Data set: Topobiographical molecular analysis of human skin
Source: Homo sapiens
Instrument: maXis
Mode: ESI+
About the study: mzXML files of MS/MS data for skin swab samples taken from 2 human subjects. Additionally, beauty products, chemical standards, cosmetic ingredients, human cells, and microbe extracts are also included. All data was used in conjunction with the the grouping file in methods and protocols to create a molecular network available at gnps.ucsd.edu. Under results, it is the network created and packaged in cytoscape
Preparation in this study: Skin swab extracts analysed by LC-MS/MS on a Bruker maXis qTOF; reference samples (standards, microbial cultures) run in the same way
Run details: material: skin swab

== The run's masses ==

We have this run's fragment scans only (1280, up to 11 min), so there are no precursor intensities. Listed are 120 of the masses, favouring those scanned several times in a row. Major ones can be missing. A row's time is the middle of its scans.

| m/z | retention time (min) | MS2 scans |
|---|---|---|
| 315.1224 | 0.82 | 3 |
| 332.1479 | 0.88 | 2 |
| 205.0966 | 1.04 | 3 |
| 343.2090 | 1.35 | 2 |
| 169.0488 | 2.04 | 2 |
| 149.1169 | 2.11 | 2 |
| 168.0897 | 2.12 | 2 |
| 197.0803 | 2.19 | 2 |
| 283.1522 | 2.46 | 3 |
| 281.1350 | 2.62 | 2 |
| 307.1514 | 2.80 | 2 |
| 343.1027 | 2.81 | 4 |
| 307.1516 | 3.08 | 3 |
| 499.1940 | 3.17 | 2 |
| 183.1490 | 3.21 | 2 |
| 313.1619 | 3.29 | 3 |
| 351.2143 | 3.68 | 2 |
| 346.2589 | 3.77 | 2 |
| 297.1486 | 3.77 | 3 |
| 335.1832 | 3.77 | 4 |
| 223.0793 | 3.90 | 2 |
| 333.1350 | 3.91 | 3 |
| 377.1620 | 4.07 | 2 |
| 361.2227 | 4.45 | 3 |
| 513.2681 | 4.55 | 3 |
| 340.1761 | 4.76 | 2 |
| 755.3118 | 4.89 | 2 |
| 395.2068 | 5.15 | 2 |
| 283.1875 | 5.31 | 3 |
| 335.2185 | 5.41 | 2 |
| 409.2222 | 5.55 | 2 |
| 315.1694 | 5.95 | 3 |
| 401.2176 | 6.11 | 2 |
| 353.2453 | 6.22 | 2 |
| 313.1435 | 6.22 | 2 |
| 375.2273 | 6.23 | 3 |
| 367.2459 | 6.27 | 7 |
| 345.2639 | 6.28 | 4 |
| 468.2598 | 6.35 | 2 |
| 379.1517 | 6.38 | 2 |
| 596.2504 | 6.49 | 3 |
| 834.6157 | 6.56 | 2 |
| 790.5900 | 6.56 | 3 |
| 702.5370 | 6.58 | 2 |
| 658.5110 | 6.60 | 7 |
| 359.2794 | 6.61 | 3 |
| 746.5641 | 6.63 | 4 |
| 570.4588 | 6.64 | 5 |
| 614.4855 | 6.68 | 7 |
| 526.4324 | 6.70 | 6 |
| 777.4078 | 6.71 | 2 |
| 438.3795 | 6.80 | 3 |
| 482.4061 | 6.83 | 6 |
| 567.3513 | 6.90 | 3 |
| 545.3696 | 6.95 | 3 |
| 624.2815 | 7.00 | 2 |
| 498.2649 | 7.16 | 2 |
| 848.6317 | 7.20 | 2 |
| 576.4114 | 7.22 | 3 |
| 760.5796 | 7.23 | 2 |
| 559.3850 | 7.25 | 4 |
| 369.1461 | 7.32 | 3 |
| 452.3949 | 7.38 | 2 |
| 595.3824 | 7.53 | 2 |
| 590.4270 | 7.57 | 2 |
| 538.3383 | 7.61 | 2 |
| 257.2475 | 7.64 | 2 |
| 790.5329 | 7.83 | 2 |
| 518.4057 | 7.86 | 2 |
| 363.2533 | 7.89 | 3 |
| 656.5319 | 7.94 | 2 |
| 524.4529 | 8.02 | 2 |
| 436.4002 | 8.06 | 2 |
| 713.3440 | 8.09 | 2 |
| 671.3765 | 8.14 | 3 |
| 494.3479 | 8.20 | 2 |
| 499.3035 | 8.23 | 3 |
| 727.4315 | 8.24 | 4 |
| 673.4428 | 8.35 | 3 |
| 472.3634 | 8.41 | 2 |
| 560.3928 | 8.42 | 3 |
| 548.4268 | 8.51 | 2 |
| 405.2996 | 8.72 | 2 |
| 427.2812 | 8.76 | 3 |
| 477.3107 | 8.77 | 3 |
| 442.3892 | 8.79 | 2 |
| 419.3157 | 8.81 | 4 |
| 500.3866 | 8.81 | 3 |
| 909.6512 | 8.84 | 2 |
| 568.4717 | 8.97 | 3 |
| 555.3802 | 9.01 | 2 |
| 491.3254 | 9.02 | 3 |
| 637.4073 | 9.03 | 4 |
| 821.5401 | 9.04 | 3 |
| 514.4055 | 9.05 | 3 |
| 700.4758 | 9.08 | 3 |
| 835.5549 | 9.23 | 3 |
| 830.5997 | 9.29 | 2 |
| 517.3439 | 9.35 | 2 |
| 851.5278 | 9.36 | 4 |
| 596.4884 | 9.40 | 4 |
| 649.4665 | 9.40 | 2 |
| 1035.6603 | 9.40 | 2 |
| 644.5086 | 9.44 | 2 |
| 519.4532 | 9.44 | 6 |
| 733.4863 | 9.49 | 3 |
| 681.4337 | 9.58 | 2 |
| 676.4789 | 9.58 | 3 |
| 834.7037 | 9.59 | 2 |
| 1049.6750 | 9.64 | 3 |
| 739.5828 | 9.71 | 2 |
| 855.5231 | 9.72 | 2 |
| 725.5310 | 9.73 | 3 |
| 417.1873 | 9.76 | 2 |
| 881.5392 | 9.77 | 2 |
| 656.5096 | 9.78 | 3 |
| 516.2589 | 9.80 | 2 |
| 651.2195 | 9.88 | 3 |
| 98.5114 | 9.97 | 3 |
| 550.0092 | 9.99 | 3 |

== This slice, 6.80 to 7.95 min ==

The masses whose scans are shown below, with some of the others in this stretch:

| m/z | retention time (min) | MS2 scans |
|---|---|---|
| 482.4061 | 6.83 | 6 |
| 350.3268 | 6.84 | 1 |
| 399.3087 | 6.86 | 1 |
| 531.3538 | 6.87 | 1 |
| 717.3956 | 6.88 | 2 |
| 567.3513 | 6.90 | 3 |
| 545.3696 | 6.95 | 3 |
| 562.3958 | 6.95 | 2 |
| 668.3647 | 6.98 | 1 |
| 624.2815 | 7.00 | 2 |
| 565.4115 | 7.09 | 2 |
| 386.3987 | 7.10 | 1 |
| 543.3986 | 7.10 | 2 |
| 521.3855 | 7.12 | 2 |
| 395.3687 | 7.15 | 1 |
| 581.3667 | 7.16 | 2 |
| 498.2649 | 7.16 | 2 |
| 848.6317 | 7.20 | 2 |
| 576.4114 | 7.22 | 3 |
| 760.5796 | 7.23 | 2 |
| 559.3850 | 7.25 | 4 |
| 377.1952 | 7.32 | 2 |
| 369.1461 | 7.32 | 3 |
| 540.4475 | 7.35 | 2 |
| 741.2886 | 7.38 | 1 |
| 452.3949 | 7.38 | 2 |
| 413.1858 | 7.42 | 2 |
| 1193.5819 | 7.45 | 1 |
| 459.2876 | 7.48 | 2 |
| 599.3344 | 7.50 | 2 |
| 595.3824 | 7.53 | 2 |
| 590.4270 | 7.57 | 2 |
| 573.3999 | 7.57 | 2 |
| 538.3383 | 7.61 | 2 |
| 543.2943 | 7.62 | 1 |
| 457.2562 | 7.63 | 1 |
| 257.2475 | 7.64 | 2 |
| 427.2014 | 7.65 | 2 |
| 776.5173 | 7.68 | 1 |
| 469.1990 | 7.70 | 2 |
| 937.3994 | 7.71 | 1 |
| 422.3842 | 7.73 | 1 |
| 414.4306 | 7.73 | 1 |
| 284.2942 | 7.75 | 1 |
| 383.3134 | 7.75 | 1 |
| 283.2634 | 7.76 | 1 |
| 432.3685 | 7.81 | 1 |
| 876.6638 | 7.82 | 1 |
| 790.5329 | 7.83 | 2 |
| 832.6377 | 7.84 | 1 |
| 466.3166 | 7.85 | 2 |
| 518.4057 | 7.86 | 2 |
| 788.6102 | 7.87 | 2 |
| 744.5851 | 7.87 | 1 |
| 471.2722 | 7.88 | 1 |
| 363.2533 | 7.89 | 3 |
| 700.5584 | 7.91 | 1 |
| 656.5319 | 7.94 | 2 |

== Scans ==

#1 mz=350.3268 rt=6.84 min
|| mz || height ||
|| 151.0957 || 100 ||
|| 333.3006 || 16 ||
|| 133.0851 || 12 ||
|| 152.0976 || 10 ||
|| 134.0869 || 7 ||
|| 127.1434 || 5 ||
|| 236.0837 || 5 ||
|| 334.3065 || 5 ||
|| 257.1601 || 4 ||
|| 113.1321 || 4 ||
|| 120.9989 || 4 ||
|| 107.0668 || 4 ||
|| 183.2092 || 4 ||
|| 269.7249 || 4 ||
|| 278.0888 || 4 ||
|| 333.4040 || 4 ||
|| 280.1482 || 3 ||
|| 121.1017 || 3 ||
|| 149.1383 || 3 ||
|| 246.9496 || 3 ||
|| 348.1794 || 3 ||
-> Likely formula C19H40O4 ([M+NH4]+, ion C19H44NO4+). This scan alone may not settle the call. Estimated probability 0.79.
Annotated peaks: m/z 113.1321 C8H17+; m/z 151.0957 C6H15O4+; m/z 333.3006 C19H41O4+ loss of NH3

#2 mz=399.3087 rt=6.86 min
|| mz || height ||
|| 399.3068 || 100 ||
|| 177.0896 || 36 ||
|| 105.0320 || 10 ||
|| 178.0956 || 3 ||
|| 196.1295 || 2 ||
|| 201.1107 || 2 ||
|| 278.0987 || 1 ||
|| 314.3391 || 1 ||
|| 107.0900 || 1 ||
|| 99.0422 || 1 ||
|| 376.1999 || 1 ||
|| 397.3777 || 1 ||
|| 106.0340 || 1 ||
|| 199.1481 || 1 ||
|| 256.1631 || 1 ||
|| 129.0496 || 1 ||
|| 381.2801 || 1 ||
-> Ion formula probably C21H44NaO5+. This ion alone may not settle the call.

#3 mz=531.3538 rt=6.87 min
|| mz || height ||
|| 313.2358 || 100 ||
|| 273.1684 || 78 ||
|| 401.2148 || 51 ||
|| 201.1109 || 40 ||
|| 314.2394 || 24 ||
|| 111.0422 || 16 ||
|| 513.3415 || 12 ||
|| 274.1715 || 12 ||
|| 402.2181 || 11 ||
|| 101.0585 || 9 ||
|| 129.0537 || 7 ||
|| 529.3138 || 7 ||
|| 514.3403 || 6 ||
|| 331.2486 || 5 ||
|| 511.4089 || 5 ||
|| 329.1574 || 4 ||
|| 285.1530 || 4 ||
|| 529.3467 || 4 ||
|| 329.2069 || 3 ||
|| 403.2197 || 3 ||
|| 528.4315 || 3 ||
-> Ion formula probably C28H51O9+. Estimated probability 0.51.
Annotated peaks: m/z 101.0585 C5H9O2+; m/z 111.0422 C6H7O2+; m/z 129.0537 C6H9O3+; m/z 201.1109 C10H17O4+; m/z 273.1684 C14H25O5+; m/z 313.2358 C18H33O4+; m/z 329.1574 C16H25O7+; m/z 331.2486 C18H35O5+; m/z 401.2148 C20H33O8+; m/z 513.3415 C28H49O8+ loss of H2O

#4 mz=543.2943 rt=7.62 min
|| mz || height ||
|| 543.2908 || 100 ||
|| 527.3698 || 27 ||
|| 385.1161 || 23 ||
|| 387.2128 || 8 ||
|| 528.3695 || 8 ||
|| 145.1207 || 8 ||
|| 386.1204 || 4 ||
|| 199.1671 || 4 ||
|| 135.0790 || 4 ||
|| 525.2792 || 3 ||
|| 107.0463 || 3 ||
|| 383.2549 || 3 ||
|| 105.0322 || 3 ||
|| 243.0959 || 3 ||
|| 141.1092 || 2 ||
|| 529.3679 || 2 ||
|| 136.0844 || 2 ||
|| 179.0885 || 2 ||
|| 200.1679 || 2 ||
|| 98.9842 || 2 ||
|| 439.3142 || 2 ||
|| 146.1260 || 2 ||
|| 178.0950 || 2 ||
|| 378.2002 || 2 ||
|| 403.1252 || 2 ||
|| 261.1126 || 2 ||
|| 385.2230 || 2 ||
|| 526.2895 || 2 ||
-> Ion formula probably C29H44NaO8+. This ion alone may not settle the call.

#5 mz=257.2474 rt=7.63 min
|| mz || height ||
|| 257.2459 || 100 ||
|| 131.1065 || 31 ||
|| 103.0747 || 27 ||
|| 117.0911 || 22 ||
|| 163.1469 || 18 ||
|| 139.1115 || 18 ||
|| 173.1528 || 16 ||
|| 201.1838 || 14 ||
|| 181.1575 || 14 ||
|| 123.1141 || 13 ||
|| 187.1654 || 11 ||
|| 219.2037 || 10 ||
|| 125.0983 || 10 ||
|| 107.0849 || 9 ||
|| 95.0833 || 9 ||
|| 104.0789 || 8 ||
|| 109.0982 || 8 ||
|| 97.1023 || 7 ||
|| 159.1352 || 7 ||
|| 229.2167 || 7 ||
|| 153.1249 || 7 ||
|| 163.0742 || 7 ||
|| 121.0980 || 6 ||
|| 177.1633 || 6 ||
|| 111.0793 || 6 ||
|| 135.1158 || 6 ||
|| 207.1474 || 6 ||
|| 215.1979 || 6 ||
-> Composition C16H33O2+; not identified further. Estimated probability 0.99. Likely class: Fatty Acyls.
Annotated peaks: m/z 95.0833 C7H11+; m/z 97.1023 C7H13+; m/z 103.0747 C5H11O2+; m/z 107.0849 C8H11+; m/z 111.0793 C7H11O+; m/z 117.0911 C6H13O2+; m/z 131.1065 C7H15O2+; m/z 135.1158 C10H15+; m/z 139.1115 C9H15O+; m/z 159.1352 C9H19O2+ loss of C7H14; m/z 173.1528 C10H21O2+ loss of C6H12; m/z 177.1633 C13H21+; m/z 201.1838 C12H25O2+ loss of C4H8; m/z 215.1979 C13H27O2+ loss of C3H6; m/z 229.2167 C14H29O2+ loss of C2H4; m/z 257.2459 C16H33O2+ (precursor)

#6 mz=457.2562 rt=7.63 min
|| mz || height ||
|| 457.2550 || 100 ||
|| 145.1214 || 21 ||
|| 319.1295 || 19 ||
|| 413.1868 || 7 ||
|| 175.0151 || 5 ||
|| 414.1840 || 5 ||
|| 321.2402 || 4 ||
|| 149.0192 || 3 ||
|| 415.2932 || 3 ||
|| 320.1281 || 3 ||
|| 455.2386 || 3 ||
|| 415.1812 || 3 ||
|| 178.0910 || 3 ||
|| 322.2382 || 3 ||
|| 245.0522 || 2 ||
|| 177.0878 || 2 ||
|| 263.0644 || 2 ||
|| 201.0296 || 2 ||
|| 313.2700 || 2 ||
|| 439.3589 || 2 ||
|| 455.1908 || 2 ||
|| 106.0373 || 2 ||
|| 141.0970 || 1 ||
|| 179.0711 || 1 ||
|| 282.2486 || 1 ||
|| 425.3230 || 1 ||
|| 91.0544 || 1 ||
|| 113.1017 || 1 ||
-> Composition C25H38NaO6+; not identified further. This ion alone may not settle the call.

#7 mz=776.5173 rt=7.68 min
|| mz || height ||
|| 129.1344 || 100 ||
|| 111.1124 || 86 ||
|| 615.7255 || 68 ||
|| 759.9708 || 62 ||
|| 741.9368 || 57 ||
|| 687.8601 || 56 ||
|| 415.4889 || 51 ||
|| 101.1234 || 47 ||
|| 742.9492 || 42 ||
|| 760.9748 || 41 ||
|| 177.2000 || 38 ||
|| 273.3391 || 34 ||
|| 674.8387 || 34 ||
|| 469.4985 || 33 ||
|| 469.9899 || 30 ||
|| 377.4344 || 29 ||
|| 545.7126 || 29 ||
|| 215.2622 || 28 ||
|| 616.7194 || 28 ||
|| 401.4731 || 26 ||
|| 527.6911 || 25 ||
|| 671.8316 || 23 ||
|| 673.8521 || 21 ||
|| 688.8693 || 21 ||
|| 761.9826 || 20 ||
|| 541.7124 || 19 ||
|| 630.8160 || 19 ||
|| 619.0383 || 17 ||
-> Ion formula probably C40H74NO13+. This scan alone may not settle the call. Much of the strong signal is not assigned to this ion.

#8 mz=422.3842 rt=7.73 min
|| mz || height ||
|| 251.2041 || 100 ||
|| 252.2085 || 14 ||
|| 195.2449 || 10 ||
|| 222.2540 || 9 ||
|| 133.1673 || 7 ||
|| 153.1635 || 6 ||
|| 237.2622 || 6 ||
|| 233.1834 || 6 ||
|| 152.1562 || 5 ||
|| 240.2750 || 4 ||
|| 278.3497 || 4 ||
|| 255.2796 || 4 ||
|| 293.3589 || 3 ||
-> Ion formula probably C23H52NO5+. This scan alone may not settle the call. Much of the strong signal is not assigned to this ion.

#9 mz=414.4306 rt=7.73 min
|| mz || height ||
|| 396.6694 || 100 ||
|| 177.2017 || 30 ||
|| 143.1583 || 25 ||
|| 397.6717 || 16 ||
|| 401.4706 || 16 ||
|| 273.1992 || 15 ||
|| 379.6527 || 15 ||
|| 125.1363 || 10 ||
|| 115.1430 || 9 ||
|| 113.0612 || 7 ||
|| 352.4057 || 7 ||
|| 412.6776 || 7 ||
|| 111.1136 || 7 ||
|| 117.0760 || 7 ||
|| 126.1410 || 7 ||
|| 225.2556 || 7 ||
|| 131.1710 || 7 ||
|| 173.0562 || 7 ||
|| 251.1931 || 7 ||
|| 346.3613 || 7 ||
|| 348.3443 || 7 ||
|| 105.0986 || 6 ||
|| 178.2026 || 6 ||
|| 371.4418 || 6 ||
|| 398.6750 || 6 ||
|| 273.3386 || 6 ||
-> Ion formula probably C26H56NO2+. This scan alone may not settle the call. Much of the strong signal is not assigned to this ion.

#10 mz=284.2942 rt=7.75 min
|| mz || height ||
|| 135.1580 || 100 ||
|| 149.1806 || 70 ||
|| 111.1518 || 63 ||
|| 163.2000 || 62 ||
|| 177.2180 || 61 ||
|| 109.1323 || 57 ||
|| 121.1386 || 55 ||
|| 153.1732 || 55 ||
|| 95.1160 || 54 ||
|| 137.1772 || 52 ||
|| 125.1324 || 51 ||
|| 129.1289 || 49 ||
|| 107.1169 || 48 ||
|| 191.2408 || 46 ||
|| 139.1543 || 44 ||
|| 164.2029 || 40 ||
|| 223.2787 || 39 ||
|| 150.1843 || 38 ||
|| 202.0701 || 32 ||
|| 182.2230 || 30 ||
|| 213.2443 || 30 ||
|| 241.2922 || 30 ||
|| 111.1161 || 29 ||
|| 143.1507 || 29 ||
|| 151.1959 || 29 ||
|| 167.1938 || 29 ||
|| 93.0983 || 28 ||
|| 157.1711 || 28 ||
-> Ion formula probably C18H38NO+. Much of the strong signal is not assigned to this ion.

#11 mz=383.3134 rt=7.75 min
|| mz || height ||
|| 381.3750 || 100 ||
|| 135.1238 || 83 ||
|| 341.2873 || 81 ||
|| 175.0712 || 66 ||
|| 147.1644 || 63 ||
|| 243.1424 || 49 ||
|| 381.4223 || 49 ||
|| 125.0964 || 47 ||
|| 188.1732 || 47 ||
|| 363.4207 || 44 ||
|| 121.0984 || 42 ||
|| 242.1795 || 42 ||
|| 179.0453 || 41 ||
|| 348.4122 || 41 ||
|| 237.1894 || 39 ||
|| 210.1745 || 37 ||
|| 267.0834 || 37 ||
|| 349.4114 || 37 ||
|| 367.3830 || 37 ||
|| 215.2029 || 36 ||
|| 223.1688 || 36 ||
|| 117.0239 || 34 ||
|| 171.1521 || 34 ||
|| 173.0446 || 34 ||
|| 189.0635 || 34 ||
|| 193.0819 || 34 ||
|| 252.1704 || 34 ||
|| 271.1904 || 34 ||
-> Composition C21H44NaO4+; not identified further. This ion alone may not settle the call.

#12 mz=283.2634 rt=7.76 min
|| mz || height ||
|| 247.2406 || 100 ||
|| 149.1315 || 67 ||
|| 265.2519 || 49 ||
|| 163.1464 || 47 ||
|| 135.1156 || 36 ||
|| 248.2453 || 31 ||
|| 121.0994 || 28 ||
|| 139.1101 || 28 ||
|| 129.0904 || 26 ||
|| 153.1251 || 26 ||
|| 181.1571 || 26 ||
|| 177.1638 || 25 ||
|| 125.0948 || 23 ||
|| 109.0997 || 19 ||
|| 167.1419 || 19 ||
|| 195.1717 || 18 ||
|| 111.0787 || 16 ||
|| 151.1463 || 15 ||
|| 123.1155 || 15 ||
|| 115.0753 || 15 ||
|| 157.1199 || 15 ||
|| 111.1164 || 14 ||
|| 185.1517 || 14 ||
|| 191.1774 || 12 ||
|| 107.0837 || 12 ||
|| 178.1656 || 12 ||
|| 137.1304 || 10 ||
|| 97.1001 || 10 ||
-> Ion formula probably C18H35O2+. This scan alone may not settle the call. Estimated probability 0.78.
Annotated peaks: m/z 97.1001 C7H13+; m/z 107.0837 C8H11+; m/z 109.0997 C8H13+; m/z 111.0787 C7H11O+; m/z 111.1164 C8H15+; m/z 115.0753 C6H11O2+; m/z 121.0994 C9H13+; m/z 123.1155 C9H15+; m/z 125.0948 C8H13O+; m/z 129.0904 C7H13O2+; m/z 135.1156 C10H15+; m/z 137.1304 C10H17+; m/z 139.1101 C9H15O+; m/z 149.1315 C11H17+; m/z 151.1463 C11H19+; m/z 153.1251 C10H17O+; m/z 157.1199 C9H17O2+; m/z 167.1419 C11H19O+; m/z 181.1571 C12H21O+; m/z 185.1517 C11H21O2+ loss of C7H14; m/z 195.1717 C13H23O+ loss of C5H12O; m/z 247.2406 C18H31+ loss of 2 H2O; m/z 265.2519 C18H33O+ loss of H2O

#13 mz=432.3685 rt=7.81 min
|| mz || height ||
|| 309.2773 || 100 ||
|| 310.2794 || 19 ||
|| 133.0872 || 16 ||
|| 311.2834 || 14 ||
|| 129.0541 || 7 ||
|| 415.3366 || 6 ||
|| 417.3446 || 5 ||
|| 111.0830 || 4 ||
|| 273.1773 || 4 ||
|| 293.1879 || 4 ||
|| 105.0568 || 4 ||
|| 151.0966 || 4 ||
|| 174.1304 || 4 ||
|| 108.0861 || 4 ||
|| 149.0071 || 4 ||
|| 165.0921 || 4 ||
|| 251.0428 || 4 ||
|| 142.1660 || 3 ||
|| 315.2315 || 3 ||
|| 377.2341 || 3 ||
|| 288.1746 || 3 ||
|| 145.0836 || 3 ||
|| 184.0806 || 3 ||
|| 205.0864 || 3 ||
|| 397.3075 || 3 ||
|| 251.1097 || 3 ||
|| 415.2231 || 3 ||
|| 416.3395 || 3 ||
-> Ion formula probably C24H50NO5+. This ion alone may not settle the call. Much of the strong signal is not assigned to this ion.

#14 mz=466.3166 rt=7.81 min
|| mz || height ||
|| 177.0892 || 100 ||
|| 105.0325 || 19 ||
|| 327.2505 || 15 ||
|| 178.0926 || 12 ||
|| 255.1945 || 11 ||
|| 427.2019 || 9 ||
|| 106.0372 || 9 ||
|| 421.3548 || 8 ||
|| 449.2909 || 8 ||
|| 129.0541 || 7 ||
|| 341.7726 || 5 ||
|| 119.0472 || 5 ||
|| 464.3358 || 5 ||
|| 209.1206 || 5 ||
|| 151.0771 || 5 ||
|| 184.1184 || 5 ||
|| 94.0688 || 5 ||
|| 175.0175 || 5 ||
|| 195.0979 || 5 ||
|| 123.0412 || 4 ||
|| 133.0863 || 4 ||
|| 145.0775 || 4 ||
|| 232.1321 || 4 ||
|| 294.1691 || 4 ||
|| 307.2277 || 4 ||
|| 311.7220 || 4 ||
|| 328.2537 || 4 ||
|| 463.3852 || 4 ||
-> Likely formula C26H40O6 ([M+NH4]+, ion C26H44NO6+). This scan alone may not settle the call. Estimated probability 0.70.
Annotated peaks: m/z 105.0325 C7H5O+; m/z 119.0472 C8H7O+; m/z 129.0541 C6H9O3+; m/z 177.0892 C11H13O2+; m/z 232.1321 C14H18NO2+; m/z 255.1945 C15H27O3+; m/z 294.1691 C16H24NO4+; m/z 307.2277 C19H31O3+; m/z 327.2505 C19H35O4+; m/z 449.2909 C26H41O6+ loss of NH3

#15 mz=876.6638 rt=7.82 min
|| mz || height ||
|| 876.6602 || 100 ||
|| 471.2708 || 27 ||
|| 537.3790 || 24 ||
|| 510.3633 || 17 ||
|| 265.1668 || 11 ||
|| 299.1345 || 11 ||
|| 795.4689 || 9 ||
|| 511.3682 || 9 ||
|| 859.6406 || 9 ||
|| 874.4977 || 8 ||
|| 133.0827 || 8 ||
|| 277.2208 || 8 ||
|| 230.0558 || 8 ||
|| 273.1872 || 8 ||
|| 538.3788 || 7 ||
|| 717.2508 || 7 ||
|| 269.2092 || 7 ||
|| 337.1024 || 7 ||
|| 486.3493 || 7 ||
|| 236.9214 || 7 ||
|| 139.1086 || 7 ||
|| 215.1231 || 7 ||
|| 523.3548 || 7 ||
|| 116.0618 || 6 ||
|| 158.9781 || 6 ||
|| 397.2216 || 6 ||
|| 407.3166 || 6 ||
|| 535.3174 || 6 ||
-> Composition C44H94NO15+; not identified further. This scan alone may not settle the call.

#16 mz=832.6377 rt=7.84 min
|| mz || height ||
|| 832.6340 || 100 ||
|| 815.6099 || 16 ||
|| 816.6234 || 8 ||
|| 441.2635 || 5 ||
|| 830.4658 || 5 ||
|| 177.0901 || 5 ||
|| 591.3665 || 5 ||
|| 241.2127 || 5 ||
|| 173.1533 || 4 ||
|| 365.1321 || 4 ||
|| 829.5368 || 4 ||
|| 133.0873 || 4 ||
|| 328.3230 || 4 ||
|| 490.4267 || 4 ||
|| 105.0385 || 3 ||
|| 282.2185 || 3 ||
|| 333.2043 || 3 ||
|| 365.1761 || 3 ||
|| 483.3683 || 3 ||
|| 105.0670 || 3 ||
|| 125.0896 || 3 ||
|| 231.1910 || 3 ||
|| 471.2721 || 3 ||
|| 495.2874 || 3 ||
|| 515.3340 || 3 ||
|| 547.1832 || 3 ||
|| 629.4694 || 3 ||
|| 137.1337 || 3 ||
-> Composition C42H90NO14+; not identified further. This scan alone may not settle the call.

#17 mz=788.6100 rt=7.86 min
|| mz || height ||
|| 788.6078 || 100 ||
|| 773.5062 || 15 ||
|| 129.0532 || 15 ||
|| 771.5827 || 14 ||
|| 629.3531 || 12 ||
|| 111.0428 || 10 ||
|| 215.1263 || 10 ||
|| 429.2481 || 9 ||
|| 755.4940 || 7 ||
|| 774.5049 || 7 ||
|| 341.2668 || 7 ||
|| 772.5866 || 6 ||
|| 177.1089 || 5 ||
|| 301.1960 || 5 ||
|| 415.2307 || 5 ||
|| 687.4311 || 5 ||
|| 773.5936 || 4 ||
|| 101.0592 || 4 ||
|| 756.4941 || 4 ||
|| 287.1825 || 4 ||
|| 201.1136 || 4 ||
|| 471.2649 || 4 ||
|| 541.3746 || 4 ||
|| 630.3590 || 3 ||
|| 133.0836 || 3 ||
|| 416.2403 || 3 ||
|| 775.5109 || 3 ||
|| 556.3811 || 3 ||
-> Ion formula probably C40H86NO13+. This scan alone may not settle the call. Estimated probability 0.53.
Annotated peaks: m/z 101.0592 C5H9O2+; m/z 111.0428 C6H7O2+; m/z 129.0532 C6H9O3+; m/z 133.0836 C6H13O3+; m/z 215.1263 C11H19O4+; m/z 287.1825 C15H27O5+; m/z 341.2668 C20H37O4+; m/z 415.2307 C21H35O8+; m/z 429.2481 C22H37O8+; m/z 771.5827 C40H83O13+ loss of NH3; m/z 788.6078 C40H86NO13+ (precursor)

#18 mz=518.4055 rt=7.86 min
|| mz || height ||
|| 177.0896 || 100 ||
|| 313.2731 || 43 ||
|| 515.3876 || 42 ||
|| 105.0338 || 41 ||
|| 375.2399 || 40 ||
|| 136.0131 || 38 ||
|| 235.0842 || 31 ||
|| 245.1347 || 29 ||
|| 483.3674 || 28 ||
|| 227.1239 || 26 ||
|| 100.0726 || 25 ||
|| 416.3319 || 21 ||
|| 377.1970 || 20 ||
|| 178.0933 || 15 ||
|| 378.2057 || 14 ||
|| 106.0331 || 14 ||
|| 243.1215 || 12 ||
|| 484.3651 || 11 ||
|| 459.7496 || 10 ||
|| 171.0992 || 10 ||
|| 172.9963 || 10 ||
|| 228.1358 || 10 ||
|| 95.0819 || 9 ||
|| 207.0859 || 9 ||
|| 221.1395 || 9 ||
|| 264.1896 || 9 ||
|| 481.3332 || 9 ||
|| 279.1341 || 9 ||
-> Ion formula probably C28H56NO7+. Estimated probability 0.86. Likely class: Glycerolipids. This scan alone may not settle the call.
Annotated peaks: m/z 105.0338 C7H5O+; m/z 171.0992 C9H15O3+; m/z 177.0896 C11H13O2+; m/z 207.0859 C8H15O6+; m/z 227.1239 C12H19O4+; m/z 228.1358 C15H18NO+; m/z 243.1215 C12H19O5+; m/z 245.1347 C12H21O5+; m/z 313.2731 C19H37O3+; m/z 375.2399 C19H35O7+; m/z 416.3319 C23H46NO5+; m/z 483.3674 C28H51O6+ loss of H2O + NH3; m/z 484.3651 C27H50NO6+

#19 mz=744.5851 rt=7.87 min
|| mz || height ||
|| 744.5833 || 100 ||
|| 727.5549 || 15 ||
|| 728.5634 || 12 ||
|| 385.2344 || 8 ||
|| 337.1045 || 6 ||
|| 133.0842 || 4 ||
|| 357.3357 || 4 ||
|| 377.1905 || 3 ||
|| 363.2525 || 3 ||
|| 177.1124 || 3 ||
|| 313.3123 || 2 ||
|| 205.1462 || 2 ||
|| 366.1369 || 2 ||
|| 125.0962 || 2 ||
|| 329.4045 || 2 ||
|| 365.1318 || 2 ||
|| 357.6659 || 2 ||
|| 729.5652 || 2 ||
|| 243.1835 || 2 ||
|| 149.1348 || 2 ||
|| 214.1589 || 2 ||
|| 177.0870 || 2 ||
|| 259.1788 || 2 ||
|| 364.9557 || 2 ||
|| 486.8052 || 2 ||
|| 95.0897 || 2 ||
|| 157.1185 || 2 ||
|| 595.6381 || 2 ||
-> Ion formula probably C38H82NO12+. This scan alone may not settle the call.

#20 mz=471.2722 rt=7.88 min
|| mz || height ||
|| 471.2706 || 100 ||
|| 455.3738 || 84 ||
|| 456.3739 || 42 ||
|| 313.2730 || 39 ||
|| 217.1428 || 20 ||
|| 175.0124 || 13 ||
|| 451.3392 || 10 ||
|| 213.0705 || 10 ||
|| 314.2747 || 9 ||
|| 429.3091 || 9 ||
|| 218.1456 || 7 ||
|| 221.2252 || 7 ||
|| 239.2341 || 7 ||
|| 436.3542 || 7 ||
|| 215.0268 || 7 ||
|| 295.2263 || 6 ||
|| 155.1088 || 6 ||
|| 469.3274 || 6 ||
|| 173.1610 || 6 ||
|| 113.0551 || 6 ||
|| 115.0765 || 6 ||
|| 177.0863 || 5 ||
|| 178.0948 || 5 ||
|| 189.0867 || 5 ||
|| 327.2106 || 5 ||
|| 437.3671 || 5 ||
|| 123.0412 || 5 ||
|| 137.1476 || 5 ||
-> Elutes with scan 14, and together they fit one molecule, C26H40O6, as [M+NH4]+ there and [M+Na]+ here. So this ion is probably C26H40NaO6+.

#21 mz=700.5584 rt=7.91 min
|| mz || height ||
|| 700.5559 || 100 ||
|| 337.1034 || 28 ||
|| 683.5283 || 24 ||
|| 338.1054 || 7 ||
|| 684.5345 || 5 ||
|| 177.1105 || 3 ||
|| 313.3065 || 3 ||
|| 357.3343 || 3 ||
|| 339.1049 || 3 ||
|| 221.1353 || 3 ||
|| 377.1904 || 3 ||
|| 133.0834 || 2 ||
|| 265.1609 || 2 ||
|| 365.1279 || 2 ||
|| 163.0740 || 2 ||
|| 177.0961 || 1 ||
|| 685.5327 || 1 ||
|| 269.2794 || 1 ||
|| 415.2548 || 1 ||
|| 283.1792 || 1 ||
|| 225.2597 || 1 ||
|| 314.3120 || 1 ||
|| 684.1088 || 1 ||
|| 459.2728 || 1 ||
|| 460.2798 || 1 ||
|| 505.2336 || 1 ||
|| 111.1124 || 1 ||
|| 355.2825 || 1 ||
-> Likely formula C36H74O11 ([M+NH4]+, ion C36H78NO11+).

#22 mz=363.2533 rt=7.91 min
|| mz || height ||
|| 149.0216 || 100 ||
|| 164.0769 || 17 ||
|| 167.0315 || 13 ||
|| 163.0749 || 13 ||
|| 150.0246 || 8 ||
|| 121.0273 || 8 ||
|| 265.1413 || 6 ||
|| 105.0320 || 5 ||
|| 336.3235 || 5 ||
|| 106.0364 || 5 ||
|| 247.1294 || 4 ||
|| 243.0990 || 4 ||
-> Likely formula C22H34O4 ([M+H]+, ion C22H35O4+). Estimated probability 0.97. Likely class: Benzene and substituted derivatives.
Structure candidates for C22H34O4 [M+H]+, most likely first: diheptyl benzene-1,4-dicarboxylate, CCCCCCCOC(=O)c1ccc(C(=O)OCCCCCCC)cc1, p=0.09; bis(5-methylhexyl) benzene-1,4-dicarboxylate, CC(C)CCCCOC(=O)c1ccc(C(=O)OCCCCC(C)C)cc1, p=0.05; Diheptyl phthalate, CCCCCCCOC(=O)c1ccccc1C(=O)OCCCCCCC, p=0.05; bis(2,4-dimethylpentan-3-yl) benzene-1,4-dicarboxylate, CC(C)C(OC(=O)c1ccc(C(=O)OC(C(C)C)C(C)C)cc1)C(C)C, p=0.05; bis(2-methylhexyl) benzene-1,4-dicarboxylate, CCCCC(C)COC(=O)c1ccc(C(=O)OCC(C)CCCC)cc1, p=0.03; none of these, p=0.73
Annotated peaks: m/z 105.0320 C7H5O+; m/z 121.0273 C7H5O2+; m/z 149.0216 C8H5O3+; m/z 163.0749 C10H11O2+; m/z 167.0315 C8H7O4+; m/z 247.1294 C15H19O3+; m/z 265.1413 C15H21O4+ loss of C7H14

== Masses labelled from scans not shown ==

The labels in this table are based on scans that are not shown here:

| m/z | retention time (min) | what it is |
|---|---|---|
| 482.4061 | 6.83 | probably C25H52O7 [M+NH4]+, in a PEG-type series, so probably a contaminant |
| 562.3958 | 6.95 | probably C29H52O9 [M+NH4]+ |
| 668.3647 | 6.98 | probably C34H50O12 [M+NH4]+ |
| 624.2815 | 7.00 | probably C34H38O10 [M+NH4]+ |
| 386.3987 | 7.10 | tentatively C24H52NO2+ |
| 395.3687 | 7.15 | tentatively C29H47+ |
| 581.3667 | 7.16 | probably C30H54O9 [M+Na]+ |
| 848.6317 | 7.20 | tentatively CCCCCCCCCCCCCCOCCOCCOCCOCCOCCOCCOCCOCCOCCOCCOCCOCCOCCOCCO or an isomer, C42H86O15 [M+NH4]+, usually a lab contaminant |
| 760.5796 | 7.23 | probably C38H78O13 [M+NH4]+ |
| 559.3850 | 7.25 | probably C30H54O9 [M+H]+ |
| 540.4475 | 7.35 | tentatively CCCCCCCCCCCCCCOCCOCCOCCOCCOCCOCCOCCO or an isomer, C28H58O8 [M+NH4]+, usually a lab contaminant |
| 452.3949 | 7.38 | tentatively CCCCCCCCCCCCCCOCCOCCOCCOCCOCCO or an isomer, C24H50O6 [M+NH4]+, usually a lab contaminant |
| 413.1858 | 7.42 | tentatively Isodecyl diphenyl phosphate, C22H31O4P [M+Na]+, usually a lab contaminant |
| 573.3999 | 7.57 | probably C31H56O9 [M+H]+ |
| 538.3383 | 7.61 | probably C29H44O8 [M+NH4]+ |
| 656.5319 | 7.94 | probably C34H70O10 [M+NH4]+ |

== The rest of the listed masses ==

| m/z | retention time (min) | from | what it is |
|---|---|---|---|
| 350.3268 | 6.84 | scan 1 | probably C19H40O4 [M+NH4]+, in a PEG-type series, so probably a contaminant |
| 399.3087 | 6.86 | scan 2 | tentatively C21H44NaO5+ |
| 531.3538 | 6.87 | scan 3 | tentatively C28H51O9+ |
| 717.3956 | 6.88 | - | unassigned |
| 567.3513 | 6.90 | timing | probably [M+Na]+ of the molecule that gives 562.3958 (C29H52O9) |
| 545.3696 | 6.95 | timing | probably [M+H]+ of the molecule that gives 562.3958 (C29H52O9) |
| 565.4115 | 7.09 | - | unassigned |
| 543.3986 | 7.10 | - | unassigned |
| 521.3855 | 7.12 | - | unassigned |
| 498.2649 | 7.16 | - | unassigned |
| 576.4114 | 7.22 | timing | probably [M+NH4]+ of the molecule that gives 559.3850 (C30H54O9) |
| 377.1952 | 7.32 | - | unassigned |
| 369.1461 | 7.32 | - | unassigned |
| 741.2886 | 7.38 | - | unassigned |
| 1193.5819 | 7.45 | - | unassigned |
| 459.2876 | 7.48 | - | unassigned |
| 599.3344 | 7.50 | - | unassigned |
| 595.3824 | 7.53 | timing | probably [M+Na]+ of the molecule that gives 573.3999 (C31H56O9) |
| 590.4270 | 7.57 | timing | probably [M+NH4]+ of the molecule that gives 573.3999 (C31H56O9) |
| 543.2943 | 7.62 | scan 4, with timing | probably [M+Na]+ of the molecule that gives 538.3383 (C29H44O8) |
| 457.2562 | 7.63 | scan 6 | probably C25H38NaO6+ |
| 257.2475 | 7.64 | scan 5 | C16H33O2+ |
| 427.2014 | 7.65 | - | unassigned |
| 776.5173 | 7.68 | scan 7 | tentatively C40H74NO13+ (the spectrum may be mixed) |
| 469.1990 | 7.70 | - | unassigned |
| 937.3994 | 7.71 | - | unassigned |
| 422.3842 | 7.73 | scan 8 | tentatively C23H52NO5+ (the spectrum may be mixed) |
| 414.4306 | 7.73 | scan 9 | tentatively C26H56NO2+ (the spectrum may be mixed) |
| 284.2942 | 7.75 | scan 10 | tentatively C18H38NO+ (the spectrum may be mixed) |
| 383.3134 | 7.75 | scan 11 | probably C21H44NaO4+ |
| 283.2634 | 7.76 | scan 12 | tentatively C18H35O2+ |
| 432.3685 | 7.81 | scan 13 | tentatively C24H50NO5+ (the spectrum may be mixed) |
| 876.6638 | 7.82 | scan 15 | probably C44H94NO15+ |
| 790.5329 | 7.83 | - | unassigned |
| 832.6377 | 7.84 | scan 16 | probably C42H90NO14+ |
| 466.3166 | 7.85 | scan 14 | probably C26H40O6 [M+NH4]+ |
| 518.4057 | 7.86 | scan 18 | tentatively C28H56NO7+ |
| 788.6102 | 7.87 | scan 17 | tentatively C40H86NO13+ |
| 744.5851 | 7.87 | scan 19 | tentatively C38H82NO12+ |
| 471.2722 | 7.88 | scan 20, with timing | probably [M+Na]+ of the molecule that gives 466.3166 (C26H40O6) |
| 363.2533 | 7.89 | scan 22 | probably C22H34O4 [M+H]+ |
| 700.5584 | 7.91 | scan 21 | probably C36H74O11 [M+NH4]+ |

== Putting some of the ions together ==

- At 6.95 min, 3 masses probably come from one molecule, C29H52O9: 562.3958 [M+NH4]+, 545.3696 [M+H]+ and 567.3513 [M+Na]+.
- At 7.25 min, 2 masses probably come from one molecule, C30H54O9: 559.3850 [M+H]+ and 576.4114 [M+NH4]+.
- At 7.57 min, 3 masses probably come from one molecule, C31H56O9: 573.3999 [M+H]+, 595.3824 [M+Na]+ and 590.4270 [M+NH4]+.
- At 7.61 min, 2 masses probably come from one molecule, C29H44O8: 538.3383 [M+NH4]+ and 543.2943 [M+Na]+.
- At 7.85 min, 2 masses probably come from one molecule, C26H40O6: 466.3166 [M+NH4]+ and 471.2722 [M+Na]+.